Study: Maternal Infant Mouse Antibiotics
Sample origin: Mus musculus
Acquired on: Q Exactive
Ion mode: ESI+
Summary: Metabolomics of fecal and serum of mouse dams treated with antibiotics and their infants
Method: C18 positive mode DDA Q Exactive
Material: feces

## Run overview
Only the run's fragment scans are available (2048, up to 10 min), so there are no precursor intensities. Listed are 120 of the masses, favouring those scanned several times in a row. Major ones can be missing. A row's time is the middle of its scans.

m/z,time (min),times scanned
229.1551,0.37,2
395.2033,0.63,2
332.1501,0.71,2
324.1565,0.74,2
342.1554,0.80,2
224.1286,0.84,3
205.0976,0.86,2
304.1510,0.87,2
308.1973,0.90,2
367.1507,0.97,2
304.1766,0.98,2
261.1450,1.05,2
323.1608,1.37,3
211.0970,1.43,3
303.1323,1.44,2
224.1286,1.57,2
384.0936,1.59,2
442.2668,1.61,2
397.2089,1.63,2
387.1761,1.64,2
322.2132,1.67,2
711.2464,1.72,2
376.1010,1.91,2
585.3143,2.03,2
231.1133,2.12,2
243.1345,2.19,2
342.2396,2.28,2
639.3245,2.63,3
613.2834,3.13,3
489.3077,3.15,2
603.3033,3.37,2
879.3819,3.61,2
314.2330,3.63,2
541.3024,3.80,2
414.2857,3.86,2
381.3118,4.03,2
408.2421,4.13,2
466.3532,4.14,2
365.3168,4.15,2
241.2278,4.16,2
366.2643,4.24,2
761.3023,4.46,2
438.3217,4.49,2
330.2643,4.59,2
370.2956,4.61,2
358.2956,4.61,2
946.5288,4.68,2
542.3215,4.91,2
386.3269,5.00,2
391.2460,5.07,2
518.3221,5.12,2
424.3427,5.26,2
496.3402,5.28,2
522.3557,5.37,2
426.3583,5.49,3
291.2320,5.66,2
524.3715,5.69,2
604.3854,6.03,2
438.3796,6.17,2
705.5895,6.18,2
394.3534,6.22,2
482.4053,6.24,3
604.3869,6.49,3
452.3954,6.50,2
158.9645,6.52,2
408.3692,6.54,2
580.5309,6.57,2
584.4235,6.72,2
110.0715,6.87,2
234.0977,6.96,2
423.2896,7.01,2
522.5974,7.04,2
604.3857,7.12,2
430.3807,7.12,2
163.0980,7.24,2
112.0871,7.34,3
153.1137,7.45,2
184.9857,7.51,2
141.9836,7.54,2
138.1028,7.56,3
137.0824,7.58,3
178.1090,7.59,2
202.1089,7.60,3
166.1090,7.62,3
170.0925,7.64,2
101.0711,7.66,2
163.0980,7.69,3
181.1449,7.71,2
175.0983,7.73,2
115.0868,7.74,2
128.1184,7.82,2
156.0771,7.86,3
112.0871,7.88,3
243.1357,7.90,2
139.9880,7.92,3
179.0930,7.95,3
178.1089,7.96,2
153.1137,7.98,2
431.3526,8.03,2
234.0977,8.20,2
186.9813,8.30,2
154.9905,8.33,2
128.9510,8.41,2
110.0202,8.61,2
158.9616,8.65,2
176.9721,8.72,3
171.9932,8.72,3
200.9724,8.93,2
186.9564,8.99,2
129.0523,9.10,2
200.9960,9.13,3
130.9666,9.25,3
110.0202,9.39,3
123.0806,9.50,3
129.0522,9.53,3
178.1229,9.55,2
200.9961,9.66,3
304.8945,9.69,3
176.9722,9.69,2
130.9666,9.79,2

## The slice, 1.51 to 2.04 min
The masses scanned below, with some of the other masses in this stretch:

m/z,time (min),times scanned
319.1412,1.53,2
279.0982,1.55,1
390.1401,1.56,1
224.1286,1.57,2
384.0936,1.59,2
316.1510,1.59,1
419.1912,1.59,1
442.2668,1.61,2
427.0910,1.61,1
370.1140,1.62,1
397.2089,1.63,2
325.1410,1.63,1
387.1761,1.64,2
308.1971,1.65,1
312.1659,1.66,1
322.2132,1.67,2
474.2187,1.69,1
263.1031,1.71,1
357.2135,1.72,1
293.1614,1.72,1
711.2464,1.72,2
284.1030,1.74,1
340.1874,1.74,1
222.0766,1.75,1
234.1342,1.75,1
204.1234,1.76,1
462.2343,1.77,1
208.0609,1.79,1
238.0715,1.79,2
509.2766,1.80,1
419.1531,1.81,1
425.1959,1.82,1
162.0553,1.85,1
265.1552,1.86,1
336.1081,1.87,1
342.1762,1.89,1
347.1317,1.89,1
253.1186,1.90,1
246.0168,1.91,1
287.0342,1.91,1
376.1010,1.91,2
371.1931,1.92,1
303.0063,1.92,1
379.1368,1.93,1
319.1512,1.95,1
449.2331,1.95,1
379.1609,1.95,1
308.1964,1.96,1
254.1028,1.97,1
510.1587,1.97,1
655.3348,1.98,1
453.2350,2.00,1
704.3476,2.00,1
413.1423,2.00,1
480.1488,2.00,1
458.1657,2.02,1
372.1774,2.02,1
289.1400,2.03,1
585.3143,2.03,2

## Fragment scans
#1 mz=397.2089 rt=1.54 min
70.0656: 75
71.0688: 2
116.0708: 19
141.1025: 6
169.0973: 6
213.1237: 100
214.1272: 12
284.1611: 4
Likely formula C18H28N4O6 ([M+H]+, ion C18H29N4O6+).
Ranked candidates for C18H28N4O6 [M+H]+: CC(=O)NC(C)C(=O)NC(C)C(=O)N1CCCC1C(=O)N1CCCC1C(=O)O (in silico) 13% | something else 87%
Peak formulas, by exact mass: 70.0656 = C4H8N+ | 116.0708 = C5H10NO2+ | 141.1025 = C7H13N2O+ | 169.0973 = C8H13N2O2+ | 213.1237 = C10H17N2O3+ loss of C8H12N2O3

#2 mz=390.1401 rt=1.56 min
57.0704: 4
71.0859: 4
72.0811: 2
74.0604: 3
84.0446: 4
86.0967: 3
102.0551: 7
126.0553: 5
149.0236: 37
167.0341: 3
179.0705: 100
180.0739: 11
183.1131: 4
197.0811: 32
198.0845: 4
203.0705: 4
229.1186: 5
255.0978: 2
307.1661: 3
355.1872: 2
Likely formula C16H20O10 ([M+NH4]+, ion C16H24NO10+).
Peak formulas, by exact mass: 71.0859 = C5H11+ | 149.0236 = C8H5O3+ | 179.0705 = C10H11O3+ | 197.0811 = C10H13O4+ loss of C6H11NO6

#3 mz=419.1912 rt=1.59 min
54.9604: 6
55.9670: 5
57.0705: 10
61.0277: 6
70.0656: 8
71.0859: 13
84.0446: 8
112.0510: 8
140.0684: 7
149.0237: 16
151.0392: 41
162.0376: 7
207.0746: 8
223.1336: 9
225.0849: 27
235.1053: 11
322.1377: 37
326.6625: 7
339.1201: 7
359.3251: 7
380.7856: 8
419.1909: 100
Comes out with scan 1, and the two masses fit one molecule, C18H28N4O6, as [M+H]+ there and [M+Na]+ here. So this ion is probably C18H28N4NaO6+.
Peak formulas, by exact mass: 57.0705 = C4H9+ | 61.0277 = C2H5O2+ | 70.0656 = C4H8N+ | 71.0859 = C5H11+ | 84.0446 = C4H6NO+ | 112.0510 = C4H6N3O+ | 140.0684 = C5H11NNaO2+ | 149.0237 = C8H5O3+ | 151.0392 = C8H7O3+ | 162.0376 = C3H9NNaO5+ | 207.0746 = C8H12N2NaO3+ | 223.1336 = C13H19O3+ loss of C5H9N4NaO3 | 225.0849 = C8H14N2NaO4+ loss of C10H14N2O2 | 235.1053 = C10H16N2NaO3+ loss of C8H12N2O3 | 322.1377 = C13H21N3NaO5+ loss of C5H7NO | 419.1909 = C18H28N4NaO6+ precursor

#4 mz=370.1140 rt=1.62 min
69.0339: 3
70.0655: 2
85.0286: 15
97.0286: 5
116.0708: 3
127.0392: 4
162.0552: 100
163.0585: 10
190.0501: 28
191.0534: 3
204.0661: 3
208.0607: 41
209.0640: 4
Likely formula C16H19NO9 ([M+H]+, ion C16H20NO9+).
Ranked candidates for C16H19NO9 [M+H]+: 7-hydroxy-2-oxindole-3-acetic acid beta-glucoside, O=C(O)CC1C(=O)Nc2c(OC3OC(CO)C(O)C(O)C3O)cccc21 15% | something else 85%
Peak formulas, by exact mass: 85.0286 = C4H5O2+ | 97.0286 = C5H5O2+ | 127.0392 = C6H7O3+ | 162.0552 = C9H8NO2+ | 190.0501 = C10H8NO3+ loss of C6H12O6 | 208.0607 = C10H10NO4+ loss of C6H10O5

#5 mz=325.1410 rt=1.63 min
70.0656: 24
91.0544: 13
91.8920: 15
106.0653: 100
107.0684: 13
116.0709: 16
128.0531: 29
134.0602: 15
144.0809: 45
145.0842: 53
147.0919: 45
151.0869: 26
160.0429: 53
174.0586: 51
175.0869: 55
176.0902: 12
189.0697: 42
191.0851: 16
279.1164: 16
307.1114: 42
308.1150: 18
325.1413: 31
Low-mass fragments fit 151.0869 C8H11N2O+, 147.0919 C9H11N2+, 144.0809 C10H10N+, 116.0709 C5H10NO2+, 106.0653 C7H8N+, 91.0544 C7H7+, 70.0656 C4H8N+. Possible markers: 70.0656 (proline immonium). No confident formula. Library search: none.

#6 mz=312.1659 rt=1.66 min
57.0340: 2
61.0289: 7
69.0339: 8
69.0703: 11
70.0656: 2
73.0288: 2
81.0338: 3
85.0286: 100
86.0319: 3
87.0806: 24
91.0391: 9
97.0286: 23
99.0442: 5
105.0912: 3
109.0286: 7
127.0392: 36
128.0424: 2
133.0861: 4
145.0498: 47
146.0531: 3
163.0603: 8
Likely formula C12H22O8 ([M+NH4]+, ion C12H26NO8+).
Peak formulas, by exact mass: 61.0289 = C2H5O2+ | 69.0339 = C4H5O+ | 69.0703 = C5H9+ | 85.0286 = C4H5O2+ | 87.0806 = C5H11O+ | 91.0391 = C3H7O3+ | 97.0286 = C5H5O2+ | 99.0442 = C5H7O2+ | 109.0286 = C6H5O2+ | 127.0392 = C6H7O3+ | 133.0861 = C6H13O3+ loss of C6H13NO5 | 145.0498 = C6H9O4+ | 163.0603 = C6H11O5+ loss of C6H15NO3

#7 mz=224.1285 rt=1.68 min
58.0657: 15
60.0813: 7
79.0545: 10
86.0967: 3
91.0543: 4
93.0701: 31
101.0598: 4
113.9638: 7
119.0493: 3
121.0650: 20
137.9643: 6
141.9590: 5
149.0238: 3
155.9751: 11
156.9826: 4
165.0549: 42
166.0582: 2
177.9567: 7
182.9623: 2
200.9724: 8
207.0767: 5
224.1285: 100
The ion is C12H18NO3+.
Peak formulas, by exact mass: 58.0657 = C3H8N+ loss of C9H10O3 | 60.0813 = C3H10N+ loss of C9H8O3 | 79.0545 = C6H7+ loss of C6H11NO3 | 86.0967 = C5H12N+ loss of C7H6O3 | 91.0543 = C7H7+ loss of C5H11NO3 | 93.0701 = C7H9+ loss of C5H9NO3 | 101.0598 = C5H9O2+ loss of C7H9NO | 119.0493 = C8H7O+ loss of C4H11NO2 | 121.0650 = C8H9O+ loss of C4H9NO2 | 165.0549 = C9H9O3+ loss of C3H9N | 224.1285 = C12H18NO3+ precursor

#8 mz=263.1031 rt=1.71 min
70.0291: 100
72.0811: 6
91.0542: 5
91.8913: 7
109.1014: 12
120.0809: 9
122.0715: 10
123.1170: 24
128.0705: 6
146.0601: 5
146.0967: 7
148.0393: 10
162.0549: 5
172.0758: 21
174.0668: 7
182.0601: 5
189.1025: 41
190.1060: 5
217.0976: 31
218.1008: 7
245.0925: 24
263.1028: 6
Likely formula C13H14N2O4 ([M+H]+, ion C13H15N2O4+).
Ranked candidates for C13H14N2O4 [M+H]+: O=C(O)CC1NC(=O)C(Cc2ccccc2)NC1=O 23% | 2-(3-amino-2,5-dioxopyrrolidin-1-yl)-3-phenylpropanoic acid, NC1CC(=O)N(C(Cc2ccccc2)C(=O)O)C1=O 4% | 6-amino-3-benzyl-1,4-oxazocane-2,5,8-trione, NC1CC(=O)OC(=O)C(Cc2ccccc2)NC1=O 4% | 5-benzyl-1-methyl-3,6-dioxopiperazine-2-carboxylic acid, CN1C(=O)C(Cc2ccccc2)NC(=O)C1C(=O)O 4% | something else 65%
Peak formulas, by exact mass: 70.0291 = C3H4NO+ loss of C10H11NO3 | 72.0811 = C4H10N+ loss of C9H5NO4 | 91.0542 = C7H7+ loss of C6H8N2O4 | 120.0809 = C8H10N+ loss of C5H5NO4 | 128.0705 = C6H10NO2+ loss of C7H5NO2 | 146.0601 = C9H8NO+ loss of C4H7NO3 | 146.0967 = C10H12N+ loss of C3H3NO4 | 148.0393 = C8H6NO2+ loss of C5H9NO2 | 162.0549 = C9H8NO2+ loss of C4H7NO2 | 172.0758 = C11H10NO+ loss of C2H5NO3 | 182.0601 = C12H8NO+ | 189.1025 = C11H13N2O+ loss of C2H2O3 | 217.0976 = C12H13N2O2+ loss of CH2O2 | 245.0925 = C13H13N2O3+ loss of H2O | 263.1028 = C13H15N2O4+ precursor

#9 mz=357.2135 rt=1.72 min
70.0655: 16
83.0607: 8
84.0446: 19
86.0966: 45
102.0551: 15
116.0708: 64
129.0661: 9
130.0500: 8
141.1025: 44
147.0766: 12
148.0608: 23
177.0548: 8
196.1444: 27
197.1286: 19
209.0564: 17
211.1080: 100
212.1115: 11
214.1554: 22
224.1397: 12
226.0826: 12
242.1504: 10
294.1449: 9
Likely formula C16H28N4O5 ([M+H]+, ion C16H29N4O5+). Likely class: Carboxylic acids and derivatives.
Ranked candidates for C16H28N4O5 [M+H]+: Gln-Leu-Pro, CC(C)CC(NC(=O)C(N)CCC(N)=O)C(=O)N1CCCC1C(=O)O 8% | Gln-Ile-Pro, CCC(C)C(NC(=O)C(N)CCC(N)=O)C(=O)N1CCCC1C(=O)O 6% | something else 86%
Peak formulas, by exact mass: 70.0655 = C4H8N+ | 83.0607 = C4H7N2+ | 84.0446 = C4H6NO+ | 86.0966 = C5H12N+ | 102.0551 = C4H8NO2+ | 116.0708 = C5H10NO2+ | 129.0661 = C5H9N2O2+ | 130.0500 = C5H8NO3+ | 141.1025 = C7H13N2O+ | 147.0766 = C5H11N2O3+ | 148.0608 = C5H10NO4+ | 177.0548 = C10H9O3+ | 196.1444 = C10H18N3O+ loss of C6H11NO4 | 197.1286 = C10H17N2O2+ loss of C6H12N2O3 | 211.1080 = C10H15N2O3+ loss of C6H14N2O2 | 214.1554 = C10H20N3O2+ loss of C6H9NO3 | 224.1397 = C11H18N3O2+ loss of C5H11NO3 | 226.0826 = C9H12N3O4+ loss of C7H17NO | 242.1504 = C11H20N3O3+ loss of C5H9NO2 | 294.1449 = C14H20N3O4+

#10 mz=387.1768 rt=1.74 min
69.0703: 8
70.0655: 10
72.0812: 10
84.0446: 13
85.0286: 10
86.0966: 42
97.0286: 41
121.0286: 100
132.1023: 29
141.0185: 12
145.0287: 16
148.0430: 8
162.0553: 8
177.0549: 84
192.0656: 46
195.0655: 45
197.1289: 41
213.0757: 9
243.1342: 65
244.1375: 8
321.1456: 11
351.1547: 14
Ion formula probably C17H27N2O8+. This ion alone may not settle the call.
Peak formulas, by exact mass: 69.0703 = C5H9+ | 70.0655 = C4H8N+ | 72.0812 = C4H10N+ | 84.0446 = C4H6NO+ | 85.0286 = C4H5O2+ | 86.0966 = C5H12N+ | 97.0286 = C5H5O2+ | 121.0286 = C7H5O2+ | 132.1023 = C6H14NO2+ | 141.0185 = C6H5O4+ | 145.0287 = C9H5O2+ | 162.0553 = C9H8NO2+ | 177.0549 = C10H9O3+ | 192.0656 = C10H10NO3+ loss of C7H17NO5 | 195.0655 = C10H11O4+ loss of C7H16N2O4 | 197.1289 = C10H17N2O2+ loss of C7H10O6 | 213.0757 = C10H13O5+ loss of C7H14N2O3 | 243.1342 = C11H19N2O4+ loss of C6H8O4 | 321.1456 = C16H21N2O5+ | 351.1547 = C17H23N2O6+ loss of 2 H2O

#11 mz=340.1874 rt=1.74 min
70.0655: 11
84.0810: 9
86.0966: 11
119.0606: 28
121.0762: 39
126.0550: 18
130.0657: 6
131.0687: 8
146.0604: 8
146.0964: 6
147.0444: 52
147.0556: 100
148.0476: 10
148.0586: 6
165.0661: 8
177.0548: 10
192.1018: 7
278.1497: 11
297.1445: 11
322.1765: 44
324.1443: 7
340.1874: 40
Ion formula probably C16H26N3O5+.
Peak formulas, by exact mass: 70.0655 = C4H8N+ | 84.0810 = C5H10N+ | 86.0966 = C5H12N+ | 119.0606 = C7H7N2+ | 121.0762 = C7H9N2+ | 126.0550 = C6H8NO2+ | 130.0657 = C9H8N+ | 146.0604 = C9H8NO+ loss of C7H18N2O4 | 146.0964 = C10H12N+ loss of C6H14N2O5 | 147.0444 = C9H7O2+ loss of C7H19N3O3 | 147.0556 = C8H7N2O+ loss of C8H19NO4 | 165.0661 = C8H9N2O2+ loss of C8H17NO3 | 177.0548 = C10H9O3+ loss of C6H17N3O2 | 192.1018 = C11H14NO2+ loss of C5H12N2O3 | 278.1497 = C14H20N3O3+ loss of C2H6O2 | 297.1445 = C14H21N2O5+ loss of C2H5N | 322.1765 = C16H24N3O4+ loss of H2O | 340.1874 = C16H26N3O5+ precursor

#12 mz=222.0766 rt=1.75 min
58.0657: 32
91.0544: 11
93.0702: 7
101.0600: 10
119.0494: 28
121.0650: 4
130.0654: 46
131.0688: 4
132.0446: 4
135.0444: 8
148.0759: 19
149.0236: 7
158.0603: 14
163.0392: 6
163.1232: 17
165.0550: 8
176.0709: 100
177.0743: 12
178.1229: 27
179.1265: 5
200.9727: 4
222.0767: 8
Likely formula C11H11NO4 ([M+H]+, ion C11H12NO4+).
Peak formulas, by exact mass: 58.0657 = C3H8N+ loss of C8H4O4 | 91.0544 = C7H7+ loss of C4H5NO4 | 93.0702 = C7H9+ loss of C4H3NO4 | 101.0600 = C5H9O2+ loss of C6H3NO2 | 119.0494 = C8H7O+ loss of C3H5NO3 | 121.0650 = C8H9O+ loss of C3H3NO3 | 130.0654 = C9H8N+ loss of C2H4O4 | 132.0446 = C8H6NO+ loss of C3H6O3 | 135.0444 = C8H7O2+ loss of C3H5NO2 | 148.0759 = C9H10NO+ loss of C2H2O3 | 149.0236 = C8H5O3+ loss of C3H7NO | 158.0603 = C10H8NO+ loss of CH2O2 + H2O | 163.0392 = C9H7O3+ loss of C2H5NO | 165.0550 = C9H9O3+ loss of C2H3NO | 176.0709 = C10H10NO2+ loss of CH2O2 | 222.0767 = C11H12NO4+ precursor

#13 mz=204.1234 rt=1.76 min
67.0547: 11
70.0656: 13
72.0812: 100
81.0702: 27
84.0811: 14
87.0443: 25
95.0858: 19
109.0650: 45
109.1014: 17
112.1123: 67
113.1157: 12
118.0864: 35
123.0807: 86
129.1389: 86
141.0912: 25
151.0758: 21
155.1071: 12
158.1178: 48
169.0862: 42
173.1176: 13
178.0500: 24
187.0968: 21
The ion is C9H18NO4+. Likely class: Carboxylic acids and derivatives.
Peak formulas, by exact mass: 67.0547 = C5H7+ loss of C4H11NO4 | 70.0656 = C4H8N+ loss of C5H10O4 | 72.0812 = C4H10N+ loss of C5H8O4 | 81.0702 = C6H9+ loss of C3H9NO4 | 84.0811 = C5H10N+ loss of C4H8O4 | 87.0443 = C4H7O2+ loss of C5H11NO2 | 95.0858 = C7H11+ loss of C2H7NO4 | 109.0650 = C7H9O+ | 109.1014 = C8H13+ loss of CH5NO4 | 112.1123 = C7H14N+ loss of C2H4O4 | 118.0864 = C5H12NO2+ loss of C4H6O2 | 123.0807 = C8H11O+ | 141.0912 = C8H13O2+ loss of CH5NO2 | 151.0758 = C9H11O2+ loss of 2 H2O + NH3 | 158.1178 = C8H16NO2+ loss of CH2O2 | 169.0862 = C9H13O3+ loss of H2O + NH3 | 187.0968 = C9H15O4+ loss of NH3

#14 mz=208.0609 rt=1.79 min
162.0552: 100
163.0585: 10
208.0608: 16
Likely formula C10H9NO4 ([M+H]+, ion C10H10NO4+).
Peak formulas, by exact mass: 162.0552 = C9H8NO2+ loss of CH2O2 | 208.0608 = C10H10NO4+ precursor

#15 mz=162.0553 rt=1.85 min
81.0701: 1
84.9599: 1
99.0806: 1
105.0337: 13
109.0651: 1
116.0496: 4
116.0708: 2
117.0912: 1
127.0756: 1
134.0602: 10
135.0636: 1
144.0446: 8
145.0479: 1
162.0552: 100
Likely formula C9H7NO2 ([M+H]+, ion C9H8NO2+).
Peak formulas, by exact mass: 105.0337 = C7H5O+ loss of C2H3NO | 116.0496 = C8H6N+ loss of CH2O2 | 134.0602 = C8H8NO+ loss of CO | 144.0446 = C9H6NO+ loss of H2O | 162.0552 = C9H8NO2+ precursor

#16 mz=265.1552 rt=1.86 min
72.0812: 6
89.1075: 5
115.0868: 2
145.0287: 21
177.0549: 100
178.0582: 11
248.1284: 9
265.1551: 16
C14H20N2O3, seen as [M+H]+. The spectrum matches Feruloylputrescine, COc1cc(C=CC(=O)NCCCCN)ccc1O (MSI level 2).
Peak formulas, by exact mass: 72.0812 = C4H10N+ (piece *CCCCN) | 89.1075 = C4H13N2+ (piece *NCCCCN) | 115.0868 = C5H11N2O+ (piece *C(=O)NCCCCN) | 145.0287 = C9H5O2+ | 177.0549 = C10H9O3+ feruloyl acylium | 248.1284 = C14H18NO3+ loss of NH3 | 265.1551 = C14H21N2O3+ precursor

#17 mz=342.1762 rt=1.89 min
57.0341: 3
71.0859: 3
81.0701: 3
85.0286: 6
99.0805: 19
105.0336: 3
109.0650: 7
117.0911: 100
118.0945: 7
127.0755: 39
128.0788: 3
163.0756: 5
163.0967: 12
Likely formula C13H24O9 ([M+NH4]+, ion C13H28NO9+).
Peak formulas, by exact mass: 85.0286 = C4H5O2+ | 99.0805 = C6H11O+ | 109.0650 = C7H9O+ | 117.0911 = C6H13O2+ | 127.0755 = C7H11O2+ | 163.0756 = C10H11O2+ | 163.0967 = C7H15O4+ loss of C6H13NO5

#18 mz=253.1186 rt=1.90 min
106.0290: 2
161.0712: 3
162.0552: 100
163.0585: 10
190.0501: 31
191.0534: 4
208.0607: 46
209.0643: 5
Likely formula C12H13NO4 ([M+NH4]+, ion C12H17N2O4+).
Peak formulas, by exact mass: 162.0552 = C9H8NO2+ loss of C3H9NO2 | 190.0501 = C10H8NO3+ | 208.0607 = C10H10NO4+ loss of C2H7N

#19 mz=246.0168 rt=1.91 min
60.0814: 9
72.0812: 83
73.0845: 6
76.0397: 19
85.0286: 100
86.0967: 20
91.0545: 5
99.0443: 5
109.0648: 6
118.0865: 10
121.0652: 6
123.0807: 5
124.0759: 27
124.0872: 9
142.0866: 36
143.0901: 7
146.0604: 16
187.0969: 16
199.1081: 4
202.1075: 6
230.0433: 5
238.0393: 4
Ion formula probably C10H9KNO4+. This ion alone may not settle the call.

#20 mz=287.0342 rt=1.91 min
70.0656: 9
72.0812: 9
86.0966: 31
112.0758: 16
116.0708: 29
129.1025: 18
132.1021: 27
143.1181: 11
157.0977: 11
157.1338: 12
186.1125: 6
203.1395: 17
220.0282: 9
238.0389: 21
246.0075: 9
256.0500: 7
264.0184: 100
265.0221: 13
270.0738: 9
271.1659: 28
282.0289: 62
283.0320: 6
Low-mass fragments fit 112.0758 C6H10NO+, 86.0966 C5H12N+, 72.0812 C4H10N+, 70.0656 C4H8N+. Possible markers: 86.0966 (leucine or isoleucine immonium). No confident formula. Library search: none.

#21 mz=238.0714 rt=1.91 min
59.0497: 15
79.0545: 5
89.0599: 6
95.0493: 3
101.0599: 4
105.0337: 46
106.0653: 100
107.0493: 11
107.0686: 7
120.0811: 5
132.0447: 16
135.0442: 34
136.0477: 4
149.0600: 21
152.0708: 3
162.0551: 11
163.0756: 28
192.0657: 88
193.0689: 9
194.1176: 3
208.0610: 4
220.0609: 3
Tentatively 3-[[carboxy(phenyl)methyl]amino]-3-oxopropanoic acid, O=C(O)CC(=O)NC(C(=O)O)c1ccccc1 (C11H11NO5, [M+H]+). Likely class: Carboxylic acids and derivatives.
Ranked candidates for C11H11NO5 [M+H]+: 3-[[carboxy(phenyl)methyl]amino]-3-oxopropanoic acid, O=C(O)CC(=O)NC(C(=O)O)c1ccccc1 69% | something else 31%
Peak formulas, by exact mass: 59.0497 = C3H7O+ loss of C8H5NO4 | 79.0545 = C6H7+ loss of C5H5NO5 | 101.0599 = C5H9O2+ loss of C6H3NO3 | 105.0337 = C7H5O+ loss of C4H7NO4 | 106.0653 = C7H8N+ loss of C4H4O5 | 107.0493 = C7H7O+ loss of C4H5NO4 | 120.0811 = C8H10N+ loss of C3H2O5 | 132.0447 = C8H6NO+ loss of C3H6O4 | 135.0442 = C8H7O2+ loss of C3H5NO3 | 149.0600 = C9H9O2+ loss of C2H3NO3 | 162.0551 = C9H8NO2+ loss of C2H4O3 | 163.0756 = C10H11O2+ loss of CHNO3 | 192.0657 = C10H10NO3+ loss of CH2O2 | 208.0610 = C10H10NO4+ loss of CH2O

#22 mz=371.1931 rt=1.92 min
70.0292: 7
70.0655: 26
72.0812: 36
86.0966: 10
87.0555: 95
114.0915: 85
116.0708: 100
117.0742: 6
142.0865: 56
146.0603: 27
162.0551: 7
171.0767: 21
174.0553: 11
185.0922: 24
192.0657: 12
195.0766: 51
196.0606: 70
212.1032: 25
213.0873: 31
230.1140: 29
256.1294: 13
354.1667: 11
Likely formula C16H26N4O6 ([M+H]+, ion C16H27N4O6+).
Peak formulas, by exact mass: 70.0292 = C3H4NO+ | 70.0655 = C4H8N+ | 72.0812 = C4H10N+ | 86.0966 = C5H12N+ | 87.0555 = C3H7N2O+ | 114.0915 = C6H12NO+ | 116.0708 = C5H10NO2+ | 142.0865 = C7H12NO2+ | 146.0603 = C9H8NO+ | 162.0551 = C9H8NO2+ | 171.0767 = C7H11N2O3+ | 174.0553 = C10H8NO2+ | 185.0922 = C8H13N2O3+ loss of C8H14N2O3 | 192.0657 = C10H10NO3+ loss of C6H17N3O3 | 195.0766 = C9H11N2O3+ loss of C7H16N2O3 | 196.0606 = C9H10NO4+ loss of C7H17N3O2 | 212.1032 = C9H14N3O3+ loss of C7H13NO3 | 213.0873 = C9H13N2O4+ loss of C7H14N2O2 | 230.1140 = C9H16N3O4+ loss of C7H11NO2 | 256.1294 = C11H18N3O4+ loss of C5H9NO2 | 354.1667 = C16H24N3O6+ loss of NH3

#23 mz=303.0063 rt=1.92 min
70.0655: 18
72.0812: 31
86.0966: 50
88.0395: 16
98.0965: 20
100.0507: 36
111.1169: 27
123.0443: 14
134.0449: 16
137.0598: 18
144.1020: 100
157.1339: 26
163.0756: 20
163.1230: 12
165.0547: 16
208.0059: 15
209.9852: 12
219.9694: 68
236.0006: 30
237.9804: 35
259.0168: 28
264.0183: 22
Neutral losses: CO2 to 259.0168. Low-mass fragments fit 100.0507 C3H6N3O+, 98.0965 C6H12N+, 88.0395 C3H6NO2+, 86.0966 C5H12N+, 72.0812 C4H10N+, 70.0655 C4H8N+. Possible markers: 86.0966 (leucine or isoleucine immonium), 70.0655 (proline immonium). No confident formula. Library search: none.

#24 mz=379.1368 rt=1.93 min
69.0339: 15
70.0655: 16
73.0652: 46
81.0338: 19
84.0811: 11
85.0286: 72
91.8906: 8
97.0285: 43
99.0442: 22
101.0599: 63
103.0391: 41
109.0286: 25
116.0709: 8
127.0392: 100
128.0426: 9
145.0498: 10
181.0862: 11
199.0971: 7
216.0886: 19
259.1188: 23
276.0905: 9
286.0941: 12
Low-mass fragments fit 145.0498 C6H9O4+, 127.0392 C6H7O3+, 116.0709 C5H10NO2+, 109.0286 C6H5O2+, 103.0391 C4H7O3+, 101.0599 C5H9O2+, 99.0442 C5H7O2+, 97.0285 C5H5O2+, 85.0286 C4H5O2+, 84.0811 C5H10N+, 81.0338 C5H5O+, 73.0652 C4H9O+, 70.0655 C4H8N+, 69.0339 C4H5O+. Possible markers: 70.0655 (proline immonium). No confident formula. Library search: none.

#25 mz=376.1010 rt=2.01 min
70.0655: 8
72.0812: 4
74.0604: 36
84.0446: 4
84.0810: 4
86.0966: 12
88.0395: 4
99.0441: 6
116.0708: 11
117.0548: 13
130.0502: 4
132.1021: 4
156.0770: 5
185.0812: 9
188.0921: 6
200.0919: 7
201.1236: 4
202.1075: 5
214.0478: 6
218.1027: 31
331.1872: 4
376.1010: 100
Neutral losses: C6H10O5 to 214.0478. Low-mass fragments fit 156.0770 C6H10N3O2+, 132.1021 C6H14NO2+, 130.0502 C5H8NO3+, 117.0548 C5H9O3+, 116.0708 C5H10NO2+, 99.0441 C5H7O2+, 88.0395 C3H6NO2+, 86.0966 C5H12N+, 84.0810 C5H10N+, 84.0446 C4H6NO+, 74.0604 C3H8NO+, 72.0812 C4H10N+, 70.0655 C4H8N+. Possible markers: 86.0966 (leucine or isoleucine immonium), 70.0655 (proline immonium). Tentative formulas, best first: C16H19NNaO8+ 0.30; C11H23NO11P+ 0.16. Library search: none.

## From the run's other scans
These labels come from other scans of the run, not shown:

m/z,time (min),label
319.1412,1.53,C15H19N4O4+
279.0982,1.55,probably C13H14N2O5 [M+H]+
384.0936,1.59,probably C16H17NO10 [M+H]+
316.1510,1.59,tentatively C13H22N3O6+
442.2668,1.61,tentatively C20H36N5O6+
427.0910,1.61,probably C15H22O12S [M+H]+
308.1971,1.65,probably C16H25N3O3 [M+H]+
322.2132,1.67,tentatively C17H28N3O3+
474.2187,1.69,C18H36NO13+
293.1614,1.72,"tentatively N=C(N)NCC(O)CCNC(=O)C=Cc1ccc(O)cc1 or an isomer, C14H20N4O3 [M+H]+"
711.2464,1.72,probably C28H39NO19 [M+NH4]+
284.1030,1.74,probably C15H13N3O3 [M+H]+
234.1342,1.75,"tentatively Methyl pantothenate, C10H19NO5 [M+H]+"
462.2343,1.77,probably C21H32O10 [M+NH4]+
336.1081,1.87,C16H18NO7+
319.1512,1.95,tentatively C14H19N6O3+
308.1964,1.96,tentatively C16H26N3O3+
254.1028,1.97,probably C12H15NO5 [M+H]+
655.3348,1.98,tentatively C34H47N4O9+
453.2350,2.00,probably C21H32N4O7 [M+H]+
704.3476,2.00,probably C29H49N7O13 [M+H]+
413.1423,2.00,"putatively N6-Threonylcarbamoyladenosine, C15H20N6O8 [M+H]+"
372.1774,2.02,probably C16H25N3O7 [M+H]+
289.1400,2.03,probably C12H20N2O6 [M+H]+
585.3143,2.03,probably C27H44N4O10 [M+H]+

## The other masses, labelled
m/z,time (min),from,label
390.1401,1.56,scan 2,probably C16H20O10 [M+NH4]+
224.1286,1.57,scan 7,C12H18NO3+
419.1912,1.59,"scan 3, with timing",probably [M+Na]+ of the molecule that gives 397.2089 (C18H28N4O6)
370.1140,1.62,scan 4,probably C16H19NO9 [M+H]+
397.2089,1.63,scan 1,probably C18H28N4O6 [M+H]+
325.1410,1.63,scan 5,unknown
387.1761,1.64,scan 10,tentatively C17H27N2O8+
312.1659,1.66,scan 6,probably C12H22O8 [M+NH4]+
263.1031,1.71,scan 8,probably C13H14N2O4 [M+H]+
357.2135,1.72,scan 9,probably C16H28N4O5 [M+H]+
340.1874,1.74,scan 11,tentatively C16H26N3O5+
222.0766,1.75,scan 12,probably C11H11NO4 [M+H]+
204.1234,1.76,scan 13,C9H18NO4+
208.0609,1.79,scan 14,probably C10H9NO4 [M+H]+
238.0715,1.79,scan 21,"tentatively 3-[[carboxy(phenyl)methyl]amino]-3-oxopropanoic acid, C11H11NO5 [M+H]+"
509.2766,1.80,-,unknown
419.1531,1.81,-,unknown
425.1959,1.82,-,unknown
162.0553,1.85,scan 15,probably C9H7NO2 [M+H]+
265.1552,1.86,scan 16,"putatively Feruloylputrescine, C14H20N2O3 [M+H]+"
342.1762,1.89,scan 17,probably C13H24O9 [M+NH4]+
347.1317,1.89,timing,probably [M+Na]+ of the molecule that gives 342.1762 (C13H24O9)
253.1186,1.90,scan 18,probably C12H13NO4 [M+NH4]+
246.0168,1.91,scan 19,tentatively C10H9KNO4+
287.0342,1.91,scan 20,unknown
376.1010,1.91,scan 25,unknown
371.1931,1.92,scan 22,probably C16H26N4O6 [M+H]+
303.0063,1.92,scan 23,unknown
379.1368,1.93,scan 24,unknown
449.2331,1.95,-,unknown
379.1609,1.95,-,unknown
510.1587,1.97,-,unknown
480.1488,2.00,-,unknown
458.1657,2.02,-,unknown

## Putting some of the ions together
- At 1.63 min, 2 masses probably come from one molecule, C18H28N4O6: 397.2089 [M+H]+ and 419.1912 [M+Na]+.
- At 1.89 min, 2 masses probably come from one molecule, C13H24O9: 342.1762 [M+NH4]+ and 347.1317 [M+Na]+.